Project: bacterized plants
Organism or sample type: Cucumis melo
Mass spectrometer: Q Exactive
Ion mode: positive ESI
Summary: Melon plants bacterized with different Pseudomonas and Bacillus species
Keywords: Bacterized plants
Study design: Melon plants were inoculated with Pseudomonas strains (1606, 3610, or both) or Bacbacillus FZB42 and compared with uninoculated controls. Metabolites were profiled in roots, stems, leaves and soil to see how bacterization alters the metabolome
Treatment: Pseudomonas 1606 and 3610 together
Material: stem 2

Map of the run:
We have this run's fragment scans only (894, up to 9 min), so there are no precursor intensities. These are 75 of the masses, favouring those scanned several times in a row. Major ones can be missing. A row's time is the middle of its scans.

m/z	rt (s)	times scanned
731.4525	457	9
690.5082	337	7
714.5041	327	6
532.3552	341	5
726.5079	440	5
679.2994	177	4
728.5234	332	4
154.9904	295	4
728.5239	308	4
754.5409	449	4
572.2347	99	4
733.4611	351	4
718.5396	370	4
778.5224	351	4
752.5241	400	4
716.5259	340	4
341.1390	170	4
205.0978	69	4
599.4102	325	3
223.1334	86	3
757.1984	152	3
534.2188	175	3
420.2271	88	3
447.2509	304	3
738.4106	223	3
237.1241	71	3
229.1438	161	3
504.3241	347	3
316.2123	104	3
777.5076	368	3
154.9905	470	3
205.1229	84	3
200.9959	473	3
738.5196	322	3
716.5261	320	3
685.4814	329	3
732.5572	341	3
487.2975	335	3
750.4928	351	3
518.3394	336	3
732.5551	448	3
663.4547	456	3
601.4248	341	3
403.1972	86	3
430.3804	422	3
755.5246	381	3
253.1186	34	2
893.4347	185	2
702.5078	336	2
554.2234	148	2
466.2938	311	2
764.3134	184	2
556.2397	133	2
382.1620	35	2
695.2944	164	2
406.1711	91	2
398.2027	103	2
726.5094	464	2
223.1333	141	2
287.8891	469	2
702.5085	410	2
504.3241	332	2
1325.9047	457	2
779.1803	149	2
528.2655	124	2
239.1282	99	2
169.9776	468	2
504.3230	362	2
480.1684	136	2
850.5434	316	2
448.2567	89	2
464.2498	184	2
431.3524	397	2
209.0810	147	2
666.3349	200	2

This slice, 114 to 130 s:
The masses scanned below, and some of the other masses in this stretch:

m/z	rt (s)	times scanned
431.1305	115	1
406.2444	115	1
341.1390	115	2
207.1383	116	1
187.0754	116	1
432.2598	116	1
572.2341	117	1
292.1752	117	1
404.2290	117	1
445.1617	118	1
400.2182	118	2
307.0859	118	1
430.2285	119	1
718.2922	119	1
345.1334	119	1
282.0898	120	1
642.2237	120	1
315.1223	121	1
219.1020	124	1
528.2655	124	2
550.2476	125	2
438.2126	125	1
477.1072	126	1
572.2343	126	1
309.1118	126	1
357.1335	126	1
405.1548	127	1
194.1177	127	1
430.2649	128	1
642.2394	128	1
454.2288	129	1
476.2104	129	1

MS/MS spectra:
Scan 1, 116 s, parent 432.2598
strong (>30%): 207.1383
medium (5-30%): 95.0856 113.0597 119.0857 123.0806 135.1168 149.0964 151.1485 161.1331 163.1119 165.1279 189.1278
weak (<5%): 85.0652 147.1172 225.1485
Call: Ion C21H38NO8+, likely [M+NH4]+ of C21H34O8; structure open.
Peak assignments:
- 85.0652 C5H9O+
- 95.0856 C7H11+
- 113.0597 C6H9O2+
- 119.0857 C9H11+
- 123.0806 C8H11O+
- 135.1168 C10H15+
- 147.1172 C11H15+
- 149.0964 C10H13O+
- 151.1485 C11H19+
- 161.1331 C12H17+
- 163.1119 C11H15O+
- 165.1279 C11H17O+
- 189.1278 C13H17O+
- 207.1383 C13H19O2+
- 225.1485 C13H21O3+

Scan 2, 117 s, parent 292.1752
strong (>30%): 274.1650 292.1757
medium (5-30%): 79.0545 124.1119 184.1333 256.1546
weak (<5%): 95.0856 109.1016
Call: The ion is C13H26NO6+.
Possible structures for C13H25NO6 [M+H]+ (probability):
- O=C(O)CCCCCCCC(=O)NC(CO)(CO)CO (in silico), p=7%
- O=C(O)CCCCCCCC(=O)NCC(O)C(O)CO (in silico), p=3%
- something else, p=90%
Peak assignments:
- 79.0545 C6H7+
- 95.0856 C7H11+
- 109.1016 C8H13+
- 124.1119 C8H14N+
- 184.1333 C10H18NO2+
- 256.1546 C13H22NO4+ loss of 2 H2O
- 274.1650 C13H24NO5+ loss of H2O
- 292.1757 C13H26NO6+ precursor

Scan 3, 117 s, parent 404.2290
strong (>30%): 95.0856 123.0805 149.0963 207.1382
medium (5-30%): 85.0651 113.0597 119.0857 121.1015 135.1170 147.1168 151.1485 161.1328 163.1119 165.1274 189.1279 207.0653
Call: Ion C19H34NO8+, likely [M+NH4]+ of C19H30O8; structure open.
Peak assignments:
- 85.0651 C5H9O+
- 95.0856 C7H11+
- 113.0597 C6H9O2+
- 119.0857 C9H11+
- 121.1015 C9H13+
- 123.0805 C8H11O+
- 135.1170 C10H15+
- 147.1168 C11H15+
- 149.0963 C10H13O+
- 151.1485 C11H19+
- 161.1328 C12H17+
- 163.1119 C11H15O+
- 165.1274 C11H17O+
- 189.1279 C13H17O+
- 207.0653 C11H11O4+
- 207.1382 C13H19O2+

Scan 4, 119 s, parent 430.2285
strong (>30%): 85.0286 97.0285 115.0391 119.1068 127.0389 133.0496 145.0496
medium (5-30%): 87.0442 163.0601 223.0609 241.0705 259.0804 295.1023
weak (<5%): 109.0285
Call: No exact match. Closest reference: 3-Hexenylvicianoside, CCC=CCCOC1OC(COC2OCC(O)C(O)C2O)C(O)C(O)C1O ([M+NH4]+ 412.2177), shifted by +18.0106 (+H2O). Ion formula C17H36NO11+. The scaffold is a hypothesis.
Peak assignments:
- 85.0286 C4H5O2+
- 87.0442 C4H7O2+
- 97.0285 C5H5O2+
- 109.0285 C6H5O2+
- 115.0391 C5H7O3+
- 119.1068 C6H15O2+
- 127.0389 C6H7O3+
- 133.0496 C5H9O4+
- 145.0496 C6H9O4+
- 163.0601 C6H11O5+
- 223.0609 C11H11O5+

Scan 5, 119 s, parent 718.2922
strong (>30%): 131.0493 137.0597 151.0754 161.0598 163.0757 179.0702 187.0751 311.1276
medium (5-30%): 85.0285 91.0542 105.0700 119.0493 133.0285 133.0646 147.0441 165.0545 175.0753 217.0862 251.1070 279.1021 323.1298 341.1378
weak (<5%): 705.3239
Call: Ion C32H48NO17+, likely [M+NH4]+ of C32H44O17; structure open.
Possible structures for C32H44O17 [M+NH4]+ (probability):
- COc1cc(C=CCOC2OC(CO)C(O)C(O)C2O)ccc1OC(CO)C(O)c1ccc(OC2OC(CO)C(O)C(O)C2O)c(OC)c1, p=14%
- COc1cc(C=CCO)ccc1OC(CO)C(OC1OC(CO)C(O)C(O)C1O)c1ccc(OC2OC(CO)C(O)C(O)C2O)c(OC)c1 (in silico), p=3%
- something else, p=83%
Peak assignments:
- 85.0285 C4H5O2+
- 91.0542 C7H7+
- 105.0700 C8H9+
- 119.0493 C8H7O+
- 131.0493 C9H7O+
- 133.0285 C8H5O2+
- 133.0646 C9H9O+
- 137.0597 C8H9O2+
- 147.0441 C9H7O2+
- 151.0754 C9H11O2+
- 161.0598 C10H9O2+
- 163.0757 C10H11O2+
- 165.0545 C9H9O3+
- 175.0753 C11H11O2+
- 179.0702 C10H11O3+
- 187.0751 C12H11O2+
- 217.0862 C13H13O3+
- 251.1070 C17H15O2+
- 279.1021 C18H15O3+
- 311.1276 C19H19O4+
- 341.1378 C20H21O5+

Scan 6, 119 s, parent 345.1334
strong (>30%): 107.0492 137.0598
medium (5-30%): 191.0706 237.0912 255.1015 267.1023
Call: The ion is C19H21O6+.
Peak assignments:
- 107.0492 C7H7O+
- 137.0598 C8H9O2+
- 191.0706 C11H11O3+
- 237.0912 C16H13O2+
- 255.1015 C16H15O3+ loss of C3H6O3
- 267.1023 C17H15O3+ loss of C2H6O3

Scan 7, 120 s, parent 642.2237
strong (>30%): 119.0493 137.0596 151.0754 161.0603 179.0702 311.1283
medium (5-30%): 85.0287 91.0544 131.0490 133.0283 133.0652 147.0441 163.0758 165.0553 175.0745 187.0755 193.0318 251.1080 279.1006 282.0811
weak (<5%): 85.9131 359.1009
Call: The ion is C29H40NO13S+.
Peak assignments:
- 85.0287 C4H5O2+
- 91.0544 C7H7+
- 119.0493 C8H7O+
- 131.0490 C9H7O+
- 133.0283 C8H5O2+
- 133.0652 C9H9O+
- 137.0596 C8H9O2+
- 147.0441 C9H7O2+
- 151.0754 C9H11O2+
- 161.0603 C10H9O2+
- 163.0758 C10H11O2+
- 165.0553 C9H9O3+
- 175.0745 C11H11O2+
- 179.0702 C10H11O3+
- 187.0755 C12H11O2+
- 193.0318 C10H9O2S+
- 311.1283 C19H19O4+
- 359.1009 C12H23O10S+

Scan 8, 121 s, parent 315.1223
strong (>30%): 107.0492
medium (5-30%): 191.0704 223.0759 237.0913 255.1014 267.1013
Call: Ion formula probably C18H19O5+.
Peak assignments:
- 107.0492 C7H7O+
- 191.0704 C11H11O3+
- 223.0759 C15H11O2+ loss of C3H8O3
- 237.0913 C16H13O2+ loss of C2H6O3
- 255.1014 C16H15O3+ loss of C2H4O2
- 267.1013 C17H15O3+ loss of CH4O2

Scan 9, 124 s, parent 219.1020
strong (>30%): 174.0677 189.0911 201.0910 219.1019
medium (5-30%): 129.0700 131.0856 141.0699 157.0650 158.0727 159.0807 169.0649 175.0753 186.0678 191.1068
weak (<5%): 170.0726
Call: The ion is C13H15O3+.
Peak assignments:
- 129.0700 C10H9+ loss of C3H6O3
- 131.0856 C10H11+ loss of C3H4O3
- 141.0699 C11H9+ loss of C2H6O3
- 157.0650 C11H9O+ loss of C2H6O2
- 159.0807 C11H11O+ loss of C2H4O2
- 169.0649 C12H9O+
- 174.0677 C11H10O2+•
- 175.0753 C11H11O2+ loss of C2H4O
- 186.0678 C12H10O2+•
- 189.0911 C12H13O2+ loss of CH2O
- 191.1068 C12H15O2+ loss of CO
- 201.0910 C13H13O2+ loss of H2O
- 219.1019 C13H15O3+ precursor

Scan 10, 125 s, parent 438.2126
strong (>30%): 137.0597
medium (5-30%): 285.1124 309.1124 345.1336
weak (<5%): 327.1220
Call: Ion C22H32NO8+, likely [M+NH4]+ of C22H28O8; structure open.
Peak assignments:
- 137.0597 C8H9O2+
- 309.1124 C19H17O4+
- 327.1220 C19H19O5+
- 345.1336 C19H21O6+

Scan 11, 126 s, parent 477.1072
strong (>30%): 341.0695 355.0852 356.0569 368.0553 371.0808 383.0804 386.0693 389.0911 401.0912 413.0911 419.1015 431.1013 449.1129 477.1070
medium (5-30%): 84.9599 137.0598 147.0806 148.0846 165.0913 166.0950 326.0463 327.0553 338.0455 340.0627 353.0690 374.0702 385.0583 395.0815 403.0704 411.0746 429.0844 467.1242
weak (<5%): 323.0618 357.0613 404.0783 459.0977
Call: Formula only (level 4): ion C18H15F2N8O6+; adduct uncertain.
Peak assignments:
- 137.0598 C8H9O2+
- 147.0806 C10H11O+
- 165.0913 C10H13O2+
- 327.0553 C13H5F2N8O+
- 338.0455 C11H6F2N7O4+
- 374.0702 C16H10F2N5O4+
- 386.0693 C17H10F2N5O4+ loss of CH5N3O2
- 401.0912 C16H11F2N8O3+ loss of C2H4O3
- 413.0911 C17H11F2N8O3+ loss of CH2O2 + H2O
- 419.1015 C16H13F2N8O4+ loss of C2H2O2
- 429.0844 C17H12FN7O6+•
- 431.1013 C17H13F2N8O4+ loss of CH2O2
- 449.1129 C17H15F2N8O5+ loss of CO
- 459.0977 C18H13F2N8O5+ loss of H2O
- 477.1070 C18H15F2N8O6+ precursor

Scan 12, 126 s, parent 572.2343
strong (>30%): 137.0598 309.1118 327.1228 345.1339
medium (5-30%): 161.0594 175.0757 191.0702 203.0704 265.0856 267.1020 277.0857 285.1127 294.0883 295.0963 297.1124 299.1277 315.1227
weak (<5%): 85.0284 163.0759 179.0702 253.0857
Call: Ion C26H38NO13+, likely [M+NH4]+ of C26H34O13; structure open.
Possible structures for C26H34O13 [M+NH4]+ (probability):
- COc1cc(C2OCC(O)(Cc3ccc(OC4OC(CO)C(O)C(O)C4O)c(OC)c3)C2(O)CO)ccc1O, p=6%
- COc1cc(CC2(O)COC(c3ccc(OC4OC(CO)C(O)C(O)C4O)c(OC)c3)C2(O)CO)ccc1O, p=4%
- something else, p=90%
Peak assignments:
- 85.0284 C4H5O2+
- 137.0598 C8H9O2+
- 161.0594 C10H9O2+
- 163.0759 C10H11O2+
- 175.0757 C11H11O2+
- 179.0702 C10H11O3+
- 191.0702 C11H11O3+
- 203.0704 C12H11O3+
- 253.0857 C16H13O3+
- 265.0856 C17H13O3+
- 267.1020 C17H15O3+
- 277.0857 C18H13O3+
- 285.1127 C17H17O4+
- 295.0963 C18H15O4+
- 297.1124 C18H17O4+
- 299.1277 C18H19O4+
- 309.1118 C19H17O4+
- 315.1227 C18H19O5+
- 345.1339 C19H21O6+

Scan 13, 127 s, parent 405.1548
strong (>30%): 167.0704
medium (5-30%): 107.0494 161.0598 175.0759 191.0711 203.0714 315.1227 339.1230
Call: The ion is C21H25O8+.
Peak assignments:
- 107.0494 C7H7O+
- 161.0598 C10H9O2+
- 167.0704 C9H11O3+
- 175.0759 C11H11O2+
- 191.0711 C11H11O3+
- 203.0714 C12H11O3+
- 315.1227 C18H19O5+ loss of C3H6O3
- 339.1230 C20H19O5+

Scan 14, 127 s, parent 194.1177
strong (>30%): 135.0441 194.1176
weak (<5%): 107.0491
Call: The ion is C11H16NO2+.
Peak assignments:
- 107.0491 C7H7O+ loss of C4H9NO
- 135.0441 C8H7O2+ loss of C3H9N
- 194.1176 C11H16NO2+ precursor

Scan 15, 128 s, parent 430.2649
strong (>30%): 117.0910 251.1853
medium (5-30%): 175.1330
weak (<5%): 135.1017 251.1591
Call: Ion C18H40NO10+, likely [M+NH4]+ of C18H36O10; structure open. Likely class: Organooxygen compounds.
Peak assignments:
- 117.0910 C6H13O2+
- 135.1017 C6H15O3+
- 175.1330 C9H19O3+
- 251.1853 C12H27O5+

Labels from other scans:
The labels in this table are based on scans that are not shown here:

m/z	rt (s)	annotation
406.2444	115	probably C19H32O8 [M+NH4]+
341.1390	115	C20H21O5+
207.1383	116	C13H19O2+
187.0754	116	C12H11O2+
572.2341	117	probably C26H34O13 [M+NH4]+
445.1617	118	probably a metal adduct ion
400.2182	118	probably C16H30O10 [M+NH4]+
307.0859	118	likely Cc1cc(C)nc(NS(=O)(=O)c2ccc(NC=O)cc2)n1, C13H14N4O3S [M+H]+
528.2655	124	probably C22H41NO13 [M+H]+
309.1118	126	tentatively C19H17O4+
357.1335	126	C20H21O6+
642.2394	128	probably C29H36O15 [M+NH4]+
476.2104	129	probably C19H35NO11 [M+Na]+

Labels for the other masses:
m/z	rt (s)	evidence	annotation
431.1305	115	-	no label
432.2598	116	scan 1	probably C21H34O8 [M+NH4]+
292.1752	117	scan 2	C13H26NO6+
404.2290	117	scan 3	probably C19H30O8 [M+NH4]+
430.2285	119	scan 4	C17H36NO11+
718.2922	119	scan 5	probably C32H44O17 [M+NH4]+
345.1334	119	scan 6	C19H21O6+
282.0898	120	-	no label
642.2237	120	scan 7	C29H40NO13S+
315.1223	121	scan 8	tentatively C18H19O5+
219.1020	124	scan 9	C13H15O3+
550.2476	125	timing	probably [M+Na]+ of the molecule that gives 528.2655 (C22H41NO13)
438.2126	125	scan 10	probably C22H28O8 [M+NH4]+
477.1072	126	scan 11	C18H15F2N8O6+
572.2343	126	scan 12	probably C26H34O13 [M+NH4]+
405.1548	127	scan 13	C21H25O8+
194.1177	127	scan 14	C11H16NO2+
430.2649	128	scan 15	probably C18H36O10 [M+NH4]+
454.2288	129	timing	probably [M+H]+ of the molecule that gives 476.2104 (C19H35NO11)

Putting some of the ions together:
- At 124 s, 2 masses probably come from one molecule, C22H41NO13: 528.2655 [M+H]+ and 550.2476 [M+Na]+.
- At 129 s, 2 masses probably come from one molecule, C19H35NO11: 476.2104 [M+Na]+ and 454.2288 [M+H]+.